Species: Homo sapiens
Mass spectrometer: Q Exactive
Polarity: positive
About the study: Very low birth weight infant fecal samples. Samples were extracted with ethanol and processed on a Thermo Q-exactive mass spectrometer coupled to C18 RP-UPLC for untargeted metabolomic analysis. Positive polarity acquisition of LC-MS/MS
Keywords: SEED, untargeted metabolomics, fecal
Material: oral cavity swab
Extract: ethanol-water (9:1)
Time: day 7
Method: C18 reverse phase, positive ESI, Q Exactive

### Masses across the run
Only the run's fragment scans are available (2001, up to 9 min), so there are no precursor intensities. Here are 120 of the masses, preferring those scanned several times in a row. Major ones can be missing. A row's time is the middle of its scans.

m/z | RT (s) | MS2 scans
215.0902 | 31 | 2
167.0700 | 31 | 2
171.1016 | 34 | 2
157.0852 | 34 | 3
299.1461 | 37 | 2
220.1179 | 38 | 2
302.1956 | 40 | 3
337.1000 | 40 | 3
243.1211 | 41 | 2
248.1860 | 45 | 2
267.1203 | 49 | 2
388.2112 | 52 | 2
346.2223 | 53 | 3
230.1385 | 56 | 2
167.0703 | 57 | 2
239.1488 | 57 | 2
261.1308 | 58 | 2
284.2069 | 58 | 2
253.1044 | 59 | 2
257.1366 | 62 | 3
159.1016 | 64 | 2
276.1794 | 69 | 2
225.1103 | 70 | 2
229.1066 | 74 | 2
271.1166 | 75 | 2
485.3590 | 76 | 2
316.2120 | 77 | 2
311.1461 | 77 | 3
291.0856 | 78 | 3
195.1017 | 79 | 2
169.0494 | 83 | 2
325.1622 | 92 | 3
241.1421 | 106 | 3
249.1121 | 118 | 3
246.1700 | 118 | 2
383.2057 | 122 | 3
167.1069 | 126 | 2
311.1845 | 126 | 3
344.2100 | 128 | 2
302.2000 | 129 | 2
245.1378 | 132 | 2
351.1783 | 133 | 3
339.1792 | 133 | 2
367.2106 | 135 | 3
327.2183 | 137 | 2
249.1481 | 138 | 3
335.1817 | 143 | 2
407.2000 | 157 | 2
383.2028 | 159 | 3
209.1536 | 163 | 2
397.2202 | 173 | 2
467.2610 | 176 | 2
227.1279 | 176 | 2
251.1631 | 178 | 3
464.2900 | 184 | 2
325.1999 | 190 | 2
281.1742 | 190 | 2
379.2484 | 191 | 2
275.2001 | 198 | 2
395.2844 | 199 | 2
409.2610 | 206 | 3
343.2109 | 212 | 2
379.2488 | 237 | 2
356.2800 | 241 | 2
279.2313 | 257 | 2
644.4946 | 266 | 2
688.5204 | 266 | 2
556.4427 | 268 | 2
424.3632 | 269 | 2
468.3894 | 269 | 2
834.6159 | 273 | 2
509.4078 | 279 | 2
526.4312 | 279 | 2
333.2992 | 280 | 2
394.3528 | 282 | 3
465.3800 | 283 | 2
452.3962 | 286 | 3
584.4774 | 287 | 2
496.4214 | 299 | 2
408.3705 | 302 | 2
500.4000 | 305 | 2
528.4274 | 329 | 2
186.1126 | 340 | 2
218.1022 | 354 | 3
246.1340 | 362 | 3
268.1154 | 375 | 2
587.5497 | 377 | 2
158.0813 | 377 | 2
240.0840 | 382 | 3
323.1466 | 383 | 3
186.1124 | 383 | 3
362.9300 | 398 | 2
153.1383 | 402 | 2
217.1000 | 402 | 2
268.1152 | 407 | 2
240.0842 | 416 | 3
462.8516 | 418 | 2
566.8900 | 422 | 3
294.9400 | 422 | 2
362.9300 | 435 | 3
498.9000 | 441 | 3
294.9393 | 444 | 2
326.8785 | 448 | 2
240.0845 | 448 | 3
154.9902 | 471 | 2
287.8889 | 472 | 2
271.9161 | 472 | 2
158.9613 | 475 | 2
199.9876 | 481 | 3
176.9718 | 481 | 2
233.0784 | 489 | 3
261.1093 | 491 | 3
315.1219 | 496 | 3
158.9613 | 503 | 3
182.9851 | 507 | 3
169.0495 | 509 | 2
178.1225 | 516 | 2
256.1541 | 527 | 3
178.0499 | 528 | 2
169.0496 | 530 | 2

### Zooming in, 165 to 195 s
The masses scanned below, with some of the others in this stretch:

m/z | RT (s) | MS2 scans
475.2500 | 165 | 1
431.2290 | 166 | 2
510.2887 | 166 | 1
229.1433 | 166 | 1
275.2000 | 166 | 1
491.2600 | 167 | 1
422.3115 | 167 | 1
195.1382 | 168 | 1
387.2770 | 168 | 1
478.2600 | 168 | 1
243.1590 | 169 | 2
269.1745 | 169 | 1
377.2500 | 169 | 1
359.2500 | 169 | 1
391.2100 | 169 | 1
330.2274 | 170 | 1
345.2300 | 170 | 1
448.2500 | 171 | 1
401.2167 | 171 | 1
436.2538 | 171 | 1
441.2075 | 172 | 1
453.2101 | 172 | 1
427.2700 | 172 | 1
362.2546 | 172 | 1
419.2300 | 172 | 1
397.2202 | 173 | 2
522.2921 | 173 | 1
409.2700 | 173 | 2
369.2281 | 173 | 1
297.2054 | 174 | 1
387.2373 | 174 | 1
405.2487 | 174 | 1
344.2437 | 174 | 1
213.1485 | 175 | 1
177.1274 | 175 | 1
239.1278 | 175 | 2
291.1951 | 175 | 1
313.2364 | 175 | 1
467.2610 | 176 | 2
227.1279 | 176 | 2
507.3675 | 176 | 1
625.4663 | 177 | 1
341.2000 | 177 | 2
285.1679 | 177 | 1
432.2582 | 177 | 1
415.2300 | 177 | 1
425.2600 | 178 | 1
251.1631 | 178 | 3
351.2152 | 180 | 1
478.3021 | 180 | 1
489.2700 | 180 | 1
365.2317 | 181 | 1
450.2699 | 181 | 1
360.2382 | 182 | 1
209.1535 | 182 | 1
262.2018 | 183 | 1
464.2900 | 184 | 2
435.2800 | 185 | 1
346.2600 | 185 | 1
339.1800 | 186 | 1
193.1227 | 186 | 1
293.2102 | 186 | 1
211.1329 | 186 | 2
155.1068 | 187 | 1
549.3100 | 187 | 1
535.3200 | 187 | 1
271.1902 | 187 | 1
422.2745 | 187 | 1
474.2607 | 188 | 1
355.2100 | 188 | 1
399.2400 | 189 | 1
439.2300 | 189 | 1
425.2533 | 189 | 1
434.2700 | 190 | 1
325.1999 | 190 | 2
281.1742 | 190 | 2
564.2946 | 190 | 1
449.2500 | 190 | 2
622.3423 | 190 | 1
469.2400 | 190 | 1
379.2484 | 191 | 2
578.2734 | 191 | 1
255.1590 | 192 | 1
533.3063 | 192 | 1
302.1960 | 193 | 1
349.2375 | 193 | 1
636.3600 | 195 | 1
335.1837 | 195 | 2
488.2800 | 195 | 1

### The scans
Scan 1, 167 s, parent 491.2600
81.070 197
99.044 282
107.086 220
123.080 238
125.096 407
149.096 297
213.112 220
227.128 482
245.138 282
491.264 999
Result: Ion C25H40NaO8+, likely [M+Na]+ of C25H40O8; structure open. Estimated probability 0.76.
Peak formulas, by exact mass:
81.070 C6H9+
99.044 C5H7O2+
107.086 C8H11+
213.112 C11H17O4+
227.128 C12H19O4+
245.138 C12H21O5+
491.264 C25H40NaO8+ (precursor)

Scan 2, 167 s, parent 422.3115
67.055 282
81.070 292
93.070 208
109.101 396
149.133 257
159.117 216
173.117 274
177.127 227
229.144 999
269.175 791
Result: Likely the lipid MG 18:1;O3 (C21H40O7, [M+NH4]+). Estimated probability 0.73.
Peak formulas, by exact mass:
67.055 C5H7+
81.070 C6H9+
93.070 C7H9+
109.101 C8H13+
149.133 C11H17+
159.117 C12H15+
173.117 C9H17O3+
177.127 C12H17O+
229.144 C12H21O4+

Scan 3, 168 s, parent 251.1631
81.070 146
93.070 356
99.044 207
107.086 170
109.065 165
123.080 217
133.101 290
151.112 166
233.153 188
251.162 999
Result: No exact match. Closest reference: Dihydroartemisinin, CC1CCC2C(C)C(O)OC3OC4(C)CCC1C32OO4 ([M+H-2H2O]+ 249.1485), shifted by +2.0157 (+H2). (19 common, 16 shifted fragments) Ion formula C15H23O3+. The scaffold is a hypothesis.
Peak formulas, by exact mass:
81.070 C6H9+ loss of C9H14O3
93.070 C7H9+ loss of C8H14O3
107.086 C8H11+ loss of C7H12O3
109.065 C7H9O+ loss of C8H14O2
151.112 C10H15O+ loss of C5H8O2
233.153 C15H21O2+ loss of H2O
251.162 C15H23O3+ (precursor)

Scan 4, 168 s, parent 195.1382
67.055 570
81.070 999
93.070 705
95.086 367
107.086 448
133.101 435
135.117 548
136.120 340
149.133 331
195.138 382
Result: The ion is C12H19O2+. Estimated probability 0.92.
Peak formulas, by exact mass:
67.055 C5H7+ loss of C7H12O2
81.070 C6H9+ loss of C6H10O2
93.070 C7H9+ loss of C5H10O2
95.086 C7H11+ loss of C5H8O2
107.086 C8H11+ loss of C4H8O2
135.117 C10H15+ loss of C2H4O2
149.133 C11H17+ loss of CH2O2
195.138 C12H19O2+ (precursor)

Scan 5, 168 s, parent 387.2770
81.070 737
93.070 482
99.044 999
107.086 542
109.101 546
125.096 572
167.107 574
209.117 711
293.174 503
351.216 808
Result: Fragments with one fitting formula: 109.101 C8H13+, 107.086 C8H11+, 93.070 C7H9+, 81.070 C6H9+.

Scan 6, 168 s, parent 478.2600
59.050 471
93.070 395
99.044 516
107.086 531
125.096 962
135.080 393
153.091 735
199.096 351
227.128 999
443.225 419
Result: Mass differences fit H2O + NH3 to 443.225. Fragments with one fitting formula: 107.086 C8H11+, 93.070 C7H9+, 59.050 C3H7O+. Ranked ion formulas (unconfirmed): C26H40NO5S+, score 0.22; C29H36NO5+, score 0.19.

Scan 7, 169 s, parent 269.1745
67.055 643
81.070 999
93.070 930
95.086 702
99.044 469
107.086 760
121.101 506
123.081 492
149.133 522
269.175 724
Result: The ion is C15H25O4+. Estimated probability 1.00.
Peak formulas, by exact mass:
67.055 C5H7+
81.070 C6H9+ loss of C9H16O4
93.070 C7H9+ loss of C8H16O4
95.086 C7H11+ loss of C8H14O4
99.044 C5H7O2+ loss of C10H18O2
107.086 C8H11+ loss of C7H14O4
149.133 C11H17+ loss of C4H8O4
269.175 C15H25O4+ (precursor)

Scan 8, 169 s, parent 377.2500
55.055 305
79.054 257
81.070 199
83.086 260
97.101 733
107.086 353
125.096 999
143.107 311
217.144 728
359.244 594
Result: Ion formula probably C19H37O7+.
Peak formulas, by exact mass:
55.055 C4H7+
79.054 C6H7+
81.070 C6H9+
83.086 C6H11+
97.101 C7H13+
107.086 C8H11+
143.107 C8H15O2+
217.144 C11H21O4+ loss of C8H16O3
359.244 C19H35O6+ loss of H2O

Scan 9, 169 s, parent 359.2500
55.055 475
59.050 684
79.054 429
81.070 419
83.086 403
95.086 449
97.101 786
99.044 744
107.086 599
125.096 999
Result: Fragments with one fitting formula: 107.086 C8H11+, 97.101 C7H13+, 95.086 C7H11+, 83.086 C6H11+, 81.070 C6H9+, 79.054 C6H7+, 59.050 C3H7O+, 55.055 C4H7+.

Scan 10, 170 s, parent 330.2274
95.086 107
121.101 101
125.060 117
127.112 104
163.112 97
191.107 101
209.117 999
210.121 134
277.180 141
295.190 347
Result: Ion C17H32NO5+, likely [M+NH4]+ of C17H28O5; structure open. Some main peaks are unassigned, so the spectrum may be mixed.

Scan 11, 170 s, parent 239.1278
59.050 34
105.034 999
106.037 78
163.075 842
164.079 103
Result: Ion C13H19O4+, likely [M+H]+ of C13H18O4; structure open. Estimated probability 0.97.
Peak formulas, by exact mass:
105.034 C7H5O+ loss of C6H14O3
163.075 C10H11O2+ loss of C3H8O2

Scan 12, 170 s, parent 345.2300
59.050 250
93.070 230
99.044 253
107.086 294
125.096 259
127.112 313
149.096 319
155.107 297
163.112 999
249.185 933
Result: Ion C18H33O6+, likely [M+H]+ of C18H32O6; structure open. Estimated probability 0.83.
Structure candidates for C18H32O6 [M+H]+, most likely first:
delta10-13-PhytoF, CCC1OC(C(O)C=CC(O)CCCCCCCC(=O)O)CC1O, p=0.06
delta14-9-PhytoF, CCC(O)C=CC(O)C1CC(O)C(CCCCCCCC(=O)O)O1, p=0.04
something else, p=0.90
Peak formulas, by exact mass:
59.050 C3H7O+
93.070 C7H9+
99.044 C5H7O2+
107.086 C8H11+
127.112 C8H15O+
155.107 C9H15O2+ loss of C9H18O4
163.112 C11H15O+
249.185 C16H25O2+

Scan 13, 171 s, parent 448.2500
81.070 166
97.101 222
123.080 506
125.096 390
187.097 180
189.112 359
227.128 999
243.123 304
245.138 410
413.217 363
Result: Ion formula probably C21H38NO9+.
Peak formulas, by exact mass:
81.070 C6H9+
97.101 C7H13+
187.097 C9H15O4+
189.112 C9H17O4+
227.128 C12H19O4+
243.123 C12H19O5+
245.138 C12H21O5+
413.217 C21H33O8+ loss of H2O + NH3

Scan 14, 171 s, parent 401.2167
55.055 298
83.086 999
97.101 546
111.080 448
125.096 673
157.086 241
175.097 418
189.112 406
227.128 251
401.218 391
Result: Ion formula probably C20H33O8+. Estimated probability 0.70.
Peak formulas, by exact mass:
55.055 C4H7+
83.086 C6H11+
97.101 C7H13+
111.080 C7H11O+
157.086 C8H13O3+
175.097 C8H15O4+
189.112 C9H17O4+
227.128 C12H19O4+ loss of C8H14O4
401.218 C20H33O8+ (precursor)

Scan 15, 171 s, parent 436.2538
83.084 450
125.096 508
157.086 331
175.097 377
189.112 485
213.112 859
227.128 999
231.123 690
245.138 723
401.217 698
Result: Ion formula probably C20H38NO9+.
Peak formulas, by exact mass:
157.086 C8H13O3+
175.097 C8H15O4+
189.112 C9H17O4+
213.112 C11H17O4+
227.128 C12H19O4+
231.123 C11H19O5+
245.138 C12H21O5+ loss of C8H17NO4
401.217 C20H33O8+ loss of H2O + NH3

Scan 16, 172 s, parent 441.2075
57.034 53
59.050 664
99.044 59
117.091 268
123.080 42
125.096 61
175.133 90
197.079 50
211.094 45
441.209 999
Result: Ion C20H34NaO9+, likely [M+Na]+ of C20H34O9; structure open. Estimated probability 0.97.
Peak formulas, by exact mass:
57.034 C3H5O+
59.050 C3H7O+
99.044 C5H7O2+
117.091 C6H13O2+
175.133 C9H19O3+
197.079 C8H14NaO4+
211.094 C9H16NaO4+
441.209 C20H34NaO9+ (precursor)

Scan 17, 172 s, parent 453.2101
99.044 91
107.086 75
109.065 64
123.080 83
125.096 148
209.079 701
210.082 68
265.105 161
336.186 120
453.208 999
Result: Ion C21H34NaO9+, likely [M+Na]+ of C21H34O9; structure open. Estimated probability 0.86.
Peak formulas, by exact mass:
99.044 C5H7O2+
107.086 C8H11+
109.065 C7H9O+
209.079 C9H14NaO4+
265.105 C12H18NaO5+ loss of C9H16O4
453.208 C21H34NaO9+ (precursor)

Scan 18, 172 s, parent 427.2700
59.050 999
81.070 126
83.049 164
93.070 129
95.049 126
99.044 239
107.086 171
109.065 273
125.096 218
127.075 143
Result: Appears at about the same time as scan 2, and the two masses fit one molecule, C21H40O7, as [M+NH4]+ there and [M+Na]+ here. Going by this scan only: Ion formula probably C23H39O7+. This scan alone may not settle the call. Estimated probability 0.56.
Peak formulas, by exact mass:
59.050 C3H7O+
81.070 C6H9+
83.049 C5H7O+
93.070 C7H9+
95.049 C6H7O+
99.044 C5H7O2+
107.086 C8H11+
109.065 C7H9O+
127.075 C7H11O2+

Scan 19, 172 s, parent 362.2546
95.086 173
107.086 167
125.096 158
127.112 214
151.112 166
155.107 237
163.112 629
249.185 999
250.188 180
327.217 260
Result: Appears at about the same time as scan 12, and the two masses fit one molecule, C18H32O6, as [M+H]+ there and [M+NH4]+ here. The ion is then C18H36NO6+.
Peak formulas, by exact mass:
95.086 C7H11+
107.086 C8H11+
127.112 C8H15O+
151.112 C10H15O+
155.107 C9H15O2+
163.112 C11H15O+
249.185 C16H25O2+
327.217 C18H31O5+ loss of H2O + NH3

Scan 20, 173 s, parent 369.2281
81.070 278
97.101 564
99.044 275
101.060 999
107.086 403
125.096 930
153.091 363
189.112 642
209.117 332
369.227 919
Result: The ion is C20H33O6+. Estimated probability 1.00.
Peak formulas, by exact mass:
81.070 C6H9+
97.101 C7H13+
99.044 C5H7O2+
101.060 C5H9O2+
107.086 C8H11+
153.091 C9H13O2+
189.112 C9H17O4+ loss of C11H16O2
209.117 C12H17O3+ loss of C8H16O3
369.227 C20H33O6+ (precursor)

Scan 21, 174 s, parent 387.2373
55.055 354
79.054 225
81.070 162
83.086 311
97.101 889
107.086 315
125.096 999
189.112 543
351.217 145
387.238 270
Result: The ion is C20H35O7+. Estimated probability 1.00.
Peak formulas, by exact mass:
55.055 C4H7+
79.054 C6H7+
81.070 C6H9+
83.086 C6H11+
97.101 C7H13+
107.086 C8H11+
189.112 C9H17O4+ loss of C11H18O3
351.217 C20H31O5+ loss of 2 H2O
387.238 C20H35O7+ (precursor)

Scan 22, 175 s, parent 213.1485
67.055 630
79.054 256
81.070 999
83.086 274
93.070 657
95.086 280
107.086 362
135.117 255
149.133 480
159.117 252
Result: The ion is C12H21O3+. Estimated probability 1.00.
Peak formulas, by exact mass:
67.055 C5H7+ loss of C7H14O3
79.054 C6H7+ loss of C6H14O3
81.070 C6H9+ loss of C6H12O3
83.086 C6H11+ loss of C6H10O3
93.070 C7H9+ loss of C5H12O3
95.086 C7H11+ loss of C5H10O3
107.086 C8H11+ loss of C4H10O3
135.117 C10H15+ loss of C2H6O3
149.133 C11H17+ loss of CH2O2 + H2O
159.117 C12H15+ loss of 3 H2O

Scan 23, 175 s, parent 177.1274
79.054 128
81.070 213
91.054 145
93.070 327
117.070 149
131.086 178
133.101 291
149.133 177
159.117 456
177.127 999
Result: The ion is C12H17O+. Estimated probability 1.00.
Peak formulas, by exact mass:
79.054 C6H7+ loss of C6H10O
81.070 C6H9+ loss of C6H8O
91.054 C7H7+ loss of C5H10O
93.070 C7H9+ loss of C5H8O
117.070 C9H9+ loss of C3H8O
131.086 C10H11+ loss of C2H6O
149.133 C11H17+ loss of CO
159.117 C12H15+ loss of H2O
177.127 C12H17O+ (precursor)

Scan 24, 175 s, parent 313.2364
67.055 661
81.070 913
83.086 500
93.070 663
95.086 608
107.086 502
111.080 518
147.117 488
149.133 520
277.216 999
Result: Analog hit: FA 18:2;O3 | [M+H-H2O]+ | delta +2.0157 | +H2. 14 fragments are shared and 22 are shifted. Ion formula C18H33O4+. Suggests two more hydrogens (a reduced form). Treat the relationship as a lead only.
Peak formulas, by exact mass:
67.055 C5H7+
81.070 C6H9+
83.086 C6H11+
93.070 C7H9+
95.086 C7H11+
107.086 C8H11+
111.080 C7H11O+
147.117 C11H15+
149.133 C11H17+ loss of C7H16O4
277.216 C18H29O2+ loss of 2 H2O

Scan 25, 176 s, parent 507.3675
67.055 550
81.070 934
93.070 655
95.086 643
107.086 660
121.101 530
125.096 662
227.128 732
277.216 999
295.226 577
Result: The ion is C30H51O6+. Estimated probability 0.98.
Peak formulas, by exact mass:
67.055 C5H7+
81.070 C6H9+
93.070 C7H9+
95.086 C7H11+
107.086 C8H11+
227.128 C12H19O4+
277.216 C18H29O2+
295.226 C18H31O3+

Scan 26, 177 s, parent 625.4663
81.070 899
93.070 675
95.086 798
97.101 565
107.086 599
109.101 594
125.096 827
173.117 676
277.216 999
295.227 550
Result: The ion is C36H65O8+. This ion alone may not settle the call. Estimated probability 0.98.
Peak formulas, by exact mass:
81.070 C6H9+
93.070 C7H9+
95.086 C7H11+
97.101 C7H13+
107.086 C8H11+
109.101 C8H13+
173.117 C9H17O3+
277.216 C18H29O2+
295.227 C18H31O3+

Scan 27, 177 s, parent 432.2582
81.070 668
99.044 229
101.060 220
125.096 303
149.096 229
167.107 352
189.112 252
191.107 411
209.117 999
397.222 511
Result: Ion C21H38NO8+, likely [M+NH4]+ of C21H34O8; structure open. Estimated probability 0.99.
Peak formulas, by exact mass:
81.070 C6H9+
99.044 C5H7O2+
101.060 C5H9O2+
167.107 C10H15O2+
189.112 C9H17O4+
191.107 C12H15O2+
209.117 C12H17O3+
397.222 C21H33O7+ loss of H2O + NH3

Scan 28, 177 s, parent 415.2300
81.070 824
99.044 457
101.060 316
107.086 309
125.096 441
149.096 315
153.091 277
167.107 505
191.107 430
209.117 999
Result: Appears at about the same time as scan 27, and together they fit one molecule, C21H34O8, as [M+NH4]+ there and [M+H]+ here. That would make the ion C21H35O8+.
Peak formulas, by exact mass:
81.070 C6H9+
99.044 C5H7O2+
101.060 C5H9O2+
107.086 C8H11+
153.091 C9H13O2+
167.107 C10H15O2+
191.107 C12H15O2+
209.117 C12H17O3+

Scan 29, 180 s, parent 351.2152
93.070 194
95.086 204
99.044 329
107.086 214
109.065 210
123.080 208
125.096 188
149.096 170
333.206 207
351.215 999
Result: Ion C20H31O5+, likely [M+H]+ of C20H30O5; structure open. Estimated probability 0.78.
Peak formulas, by exact mass:
93.070 C7H9+
95.086 C7H11+
99.044 C5H7O2+
107.086 C8H11+
109.065 C7H9O+
333.206 C20H29O4+ loss of H2O
351.215 C20H31O5+ (precursor)

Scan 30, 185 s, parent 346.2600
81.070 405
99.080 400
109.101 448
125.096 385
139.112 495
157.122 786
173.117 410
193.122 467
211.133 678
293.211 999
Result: Ion C18H36NO5+, likely [M+NH4]+ of C18H32O5; structure open. Estimated probability 0.99.
Peak formulas, by exact mass:
81.070 C6H9+
99.080 C6H11O+
109.101 C8H13+
139.112 C9H15O+
157.122 C9H17O2+ loss of C9H19NO3
173.117 C9H17O3+ loss of C9H19NO2
293.211 C18H29O3+ loss of 2 H2O + NH3

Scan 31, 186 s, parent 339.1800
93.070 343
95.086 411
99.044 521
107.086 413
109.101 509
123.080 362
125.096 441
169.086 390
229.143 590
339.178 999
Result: Formula only (level 4): ion C18H27O6+; adduct uncertain.
Peak formulas, by exact mass:
93.070 C7H9+
95.086 C7H11+
99.044 C5H7O2+
107.086 C8H11+
109.101 C8H13+
169.086 C9H13O3+ loss of C9H14O3
229.143 C12H21O4+ loss of C6H6O2
339.178 C18H27O6+ (precursor)

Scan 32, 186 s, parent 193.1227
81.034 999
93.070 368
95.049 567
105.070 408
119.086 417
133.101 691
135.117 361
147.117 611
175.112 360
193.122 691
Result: The ion is C12H17O2+. Estimated probability 1.00.
Peak formulas, by exact mass:
81.034 C5H5O+ loss of C7H12O
93.070 C7H9+ loss of C5H8O2
95.049 C6H7O+ loss of C6H10O
105.070 C8H9+ loss of C4H8O2
119.086 C9H11+ loss of C3H6O2
135.117 C10H15+ loss of C2H2O2
147.117 C11H15+ loss of CH2O2
175.112 C12H15O+ loss of H2O
193.122 C12H17O2+ (precursor)

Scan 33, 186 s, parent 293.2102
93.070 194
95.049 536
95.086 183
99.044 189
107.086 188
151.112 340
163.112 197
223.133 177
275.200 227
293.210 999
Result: Comes out with scan 30, and the two masses fit one molecule, C18H32O5, as [M+NH4]+ there and [M+H-2H2O]+ here. The ion is then C18H29O3+.
Peak formulas, by exact mass:
93.070 C7H9+
95.049 C6H7O+ loss of C12H22O2
95.086 C7H11+ loss of C11H18O3
99.044 C5H7O2+ loss of C13H22O
107.086 C8H11+ loss of C10H18O3
151.112 C10H15O+ loss of C8H14O2
163.112 C11H15O+ loss of C7H14O2
223.133 C13H19O3+ loss of C5H10
275.200 C18H27O2+ loss of H2O
293.210 C18H29O3+ (precursor)

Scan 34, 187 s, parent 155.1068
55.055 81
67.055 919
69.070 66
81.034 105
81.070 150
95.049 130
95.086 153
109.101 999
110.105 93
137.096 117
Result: The ion is C9H15O2+. Estimated probability 1.00.
Peak formulas, by exact mass:
55.055 C4H7+ loss of C5H8O2
67.055 C5H7+ loss of C4H8O2
69.070 C5H9+ loss of C4H6O2
81.034 C5H5O+ loss of C4H10O
81.070 C6H9+ loss of C3H6O2
95.049 C6H7O+ loss of C3H8O
95.086 C7H11+ loss of C2H4O2
109.101 C8H13+ loss of CH2O2
137.096 C9H13O+ loss of H2O

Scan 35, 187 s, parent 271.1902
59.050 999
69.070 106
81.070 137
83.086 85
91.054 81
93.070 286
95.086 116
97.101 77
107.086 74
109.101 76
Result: Ion C15H27O4+, likely [M+H]+ of C15H26O4; structure open. Estimated probability 0.92.
Peak formulas, by exact mass:
59.050 C3H7O+
69.070 C5H9+
81.070 C6H9+ loss of C9H18O4
83.086 C6H11+ loss of C9H16O4
91.054 C7H7+
93.070 C7H9+ loss of C8H18O4
95.086 C7H11+ loss of C8H16O4
97.101 C7H13+ loss of C8H14O4
107.086 C8H11+ loss of C7H16O4
109.101 C8H13+ loss of C7H14O4

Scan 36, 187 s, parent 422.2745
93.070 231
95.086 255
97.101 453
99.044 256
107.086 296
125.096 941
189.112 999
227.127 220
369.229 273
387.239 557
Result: Ion C20H40NO8+, likely [M+NH4]+ of C20H36O8; structure open. Estimated probability 0.97.
Peak formulas, by exact mass:
93.070 C7H9+
95.086 C7H11+
97.101 C7H13+
99.044 C5H7O2+
107.086 C8H11+
189.112 C9H17O4+
227.127 C12H19O4+
369.229 C20H33O6+ loss of 2 H2O + NH3
387.239 C20H35O7+ loss of H2O + NH3

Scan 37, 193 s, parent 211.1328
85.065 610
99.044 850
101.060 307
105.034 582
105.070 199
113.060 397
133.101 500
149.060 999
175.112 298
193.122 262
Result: The ion is C12H19O3+. Estimated probability 1.00.
Peak formulas, by exact mass:
85.065 C5H9O+ loss of C7H10O2
99.044 C5H7O2+ loss of C7H12O
101.060 C5H9O2+ loss of C7H10O
105.034 C7H5O+
105.070 C8H9+ loss of C4H10O3
113.060 C6H9O2+ loss of C6H10O
149.060 C9H9O2+
175.112 C12H15O+ loss of 2 H2O
193.122 C12H17O2+ loss of H2O

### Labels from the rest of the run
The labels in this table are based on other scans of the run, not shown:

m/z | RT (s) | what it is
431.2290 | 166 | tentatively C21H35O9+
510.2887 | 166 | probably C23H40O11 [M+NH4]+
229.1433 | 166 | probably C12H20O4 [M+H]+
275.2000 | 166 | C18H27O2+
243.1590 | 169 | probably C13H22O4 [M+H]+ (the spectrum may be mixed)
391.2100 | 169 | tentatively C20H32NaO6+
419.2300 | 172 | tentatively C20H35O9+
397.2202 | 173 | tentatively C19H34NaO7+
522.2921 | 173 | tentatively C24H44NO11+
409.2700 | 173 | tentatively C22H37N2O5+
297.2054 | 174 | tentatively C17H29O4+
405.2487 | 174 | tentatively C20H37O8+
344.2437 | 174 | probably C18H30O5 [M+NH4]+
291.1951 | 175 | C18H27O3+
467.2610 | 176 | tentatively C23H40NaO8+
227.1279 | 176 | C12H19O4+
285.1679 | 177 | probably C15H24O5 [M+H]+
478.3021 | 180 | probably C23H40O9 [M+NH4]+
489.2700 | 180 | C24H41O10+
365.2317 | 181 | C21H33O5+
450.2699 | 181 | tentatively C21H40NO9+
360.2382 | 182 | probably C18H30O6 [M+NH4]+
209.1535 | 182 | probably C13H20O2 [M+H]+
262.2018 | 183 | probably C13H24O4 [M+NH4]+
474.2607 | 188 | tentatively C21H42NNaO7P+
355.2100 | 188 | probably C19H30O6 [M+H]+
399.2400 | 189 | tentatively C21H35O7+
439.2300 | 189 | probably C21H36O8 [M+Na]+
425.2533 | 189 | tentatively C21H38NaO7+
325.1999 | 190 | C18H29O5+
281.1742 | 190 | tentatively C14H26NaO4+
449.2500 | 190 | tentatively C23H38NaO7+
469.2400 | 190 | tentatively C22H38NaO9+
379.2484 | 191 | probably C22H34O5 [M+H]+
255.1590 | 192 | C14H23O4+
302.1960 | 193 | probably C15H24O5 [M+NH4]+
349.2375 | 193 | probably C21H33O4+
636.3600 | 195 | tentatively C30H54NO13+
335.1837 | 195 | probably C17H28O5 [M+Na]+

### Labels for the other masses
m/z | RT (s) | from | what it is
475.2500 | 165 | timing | probably [M+H-H2O]+ of the molecule that gives 510.2887 (C23H40O11)
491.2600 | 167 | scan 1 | probably C25H40O8 [M+Na]+
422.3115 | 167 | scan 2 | likely MG 18:1;O3, C21H40O7 [M+NH4]+
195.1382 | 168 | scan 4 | C12H19O2+
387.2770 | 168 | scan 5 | unknown
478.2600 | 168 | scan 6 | unknown
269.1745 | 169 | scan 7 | C15H25O4+
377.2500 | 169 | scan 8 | tentatively C19H37O7+
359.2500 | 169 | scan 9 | unknown
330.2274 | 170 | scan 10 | probably C17H28O5 [M+NH4]+ (the spectrum may be mixed)
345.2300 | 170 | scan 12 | probably C18H32O6 [M+H]+
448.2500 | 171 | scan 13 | tentatively C21H38NO9+
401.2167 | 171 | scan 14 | tentatively C20H33O8+
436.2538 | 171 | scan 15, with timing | probably [M+NH4]+ of the molecule that gives 441.2075 (C20H34O9)
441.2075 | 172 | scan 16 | probably C20H34O9 [M+Na]+
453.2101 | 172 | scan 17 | probably C21H34O9 [M+Na]+
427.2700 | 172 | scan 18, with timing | tentatively C23H39O7+, though it may just be [M+Na]+ of the molecule that gives 422.3115 (likely MG 18:1;O3)
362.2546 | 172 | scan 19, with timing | probably [M+NH4]+ of the molecule that gives 345.2300 (C18H32O6)
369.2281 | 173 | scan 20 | C20H33O6+
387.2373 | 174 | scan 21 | C20H35O7+
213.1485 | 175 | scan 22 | C12H21O3+
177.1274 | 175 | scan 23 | C12H17O+
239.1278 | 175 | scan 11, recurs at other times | probably C13H18O4 [M+H]+ (perhaps background, or a peak's tail)
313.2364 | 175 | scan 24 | C18H33O4+
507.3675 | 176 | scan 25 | C30H51O6+
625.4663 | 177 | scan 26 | probably C36H65O8+
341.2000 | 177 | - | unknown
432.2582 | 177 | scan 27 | probably C21H34O8 [M+NH4]+
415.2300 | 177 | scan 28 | tentatively C21H35O8+
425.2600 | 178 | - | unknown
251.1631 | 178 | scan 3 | C15H23O3+
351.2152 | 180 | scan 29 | probably C20H30O5 [M+H]+
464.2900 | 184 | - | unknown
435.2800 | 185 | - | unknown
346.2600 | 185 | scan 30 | probably C18H32O5 [M+NH4]+
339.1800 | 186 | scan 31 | C18H27O6+
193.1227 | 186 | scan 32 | C12H17O2+
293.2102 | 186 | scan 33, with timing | probably [M+H-2H2O]+ of the molecule that gives 346.2600 (C18H32O5)
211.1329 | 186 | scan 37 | C12H19O3+
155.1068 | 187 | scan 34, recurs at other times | C9H15O2+ (perhaps background, or a peak's tail)
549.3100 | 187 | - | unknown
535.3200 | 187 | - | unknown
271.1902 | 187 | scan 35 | probably C15H26O4 [M+H]+
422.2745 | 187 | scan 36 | probably C20H36O8 [M+NH4]+
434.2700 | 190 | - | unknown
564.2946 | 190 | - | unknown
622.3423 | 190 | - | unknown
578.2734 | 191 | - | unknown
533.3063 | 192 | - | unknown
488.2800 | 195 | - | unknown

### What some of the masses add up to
- At 166 s, 2 masses probably come from one molecule, C23H40O11: 510.2887 [M+NH4]+ and 475.2500 [M+H-H2O]+.
- At 170 s, 2 masses probably come from one molecule, C18H32O6: 345.2300 [M+H]+ and 362.2546 [M+NH4]+.
- At 172 s, 2 masses probably come from one molecule, C20H34O9: 441.2075 [M+Na]+ and 436.2538 [M+NH4]+.
- At 185 s, 2 masses probably come from one molecule, C18H32O5: 346.2600 [M+NH4]+ and 293.2102 [M+H-2H2O]+.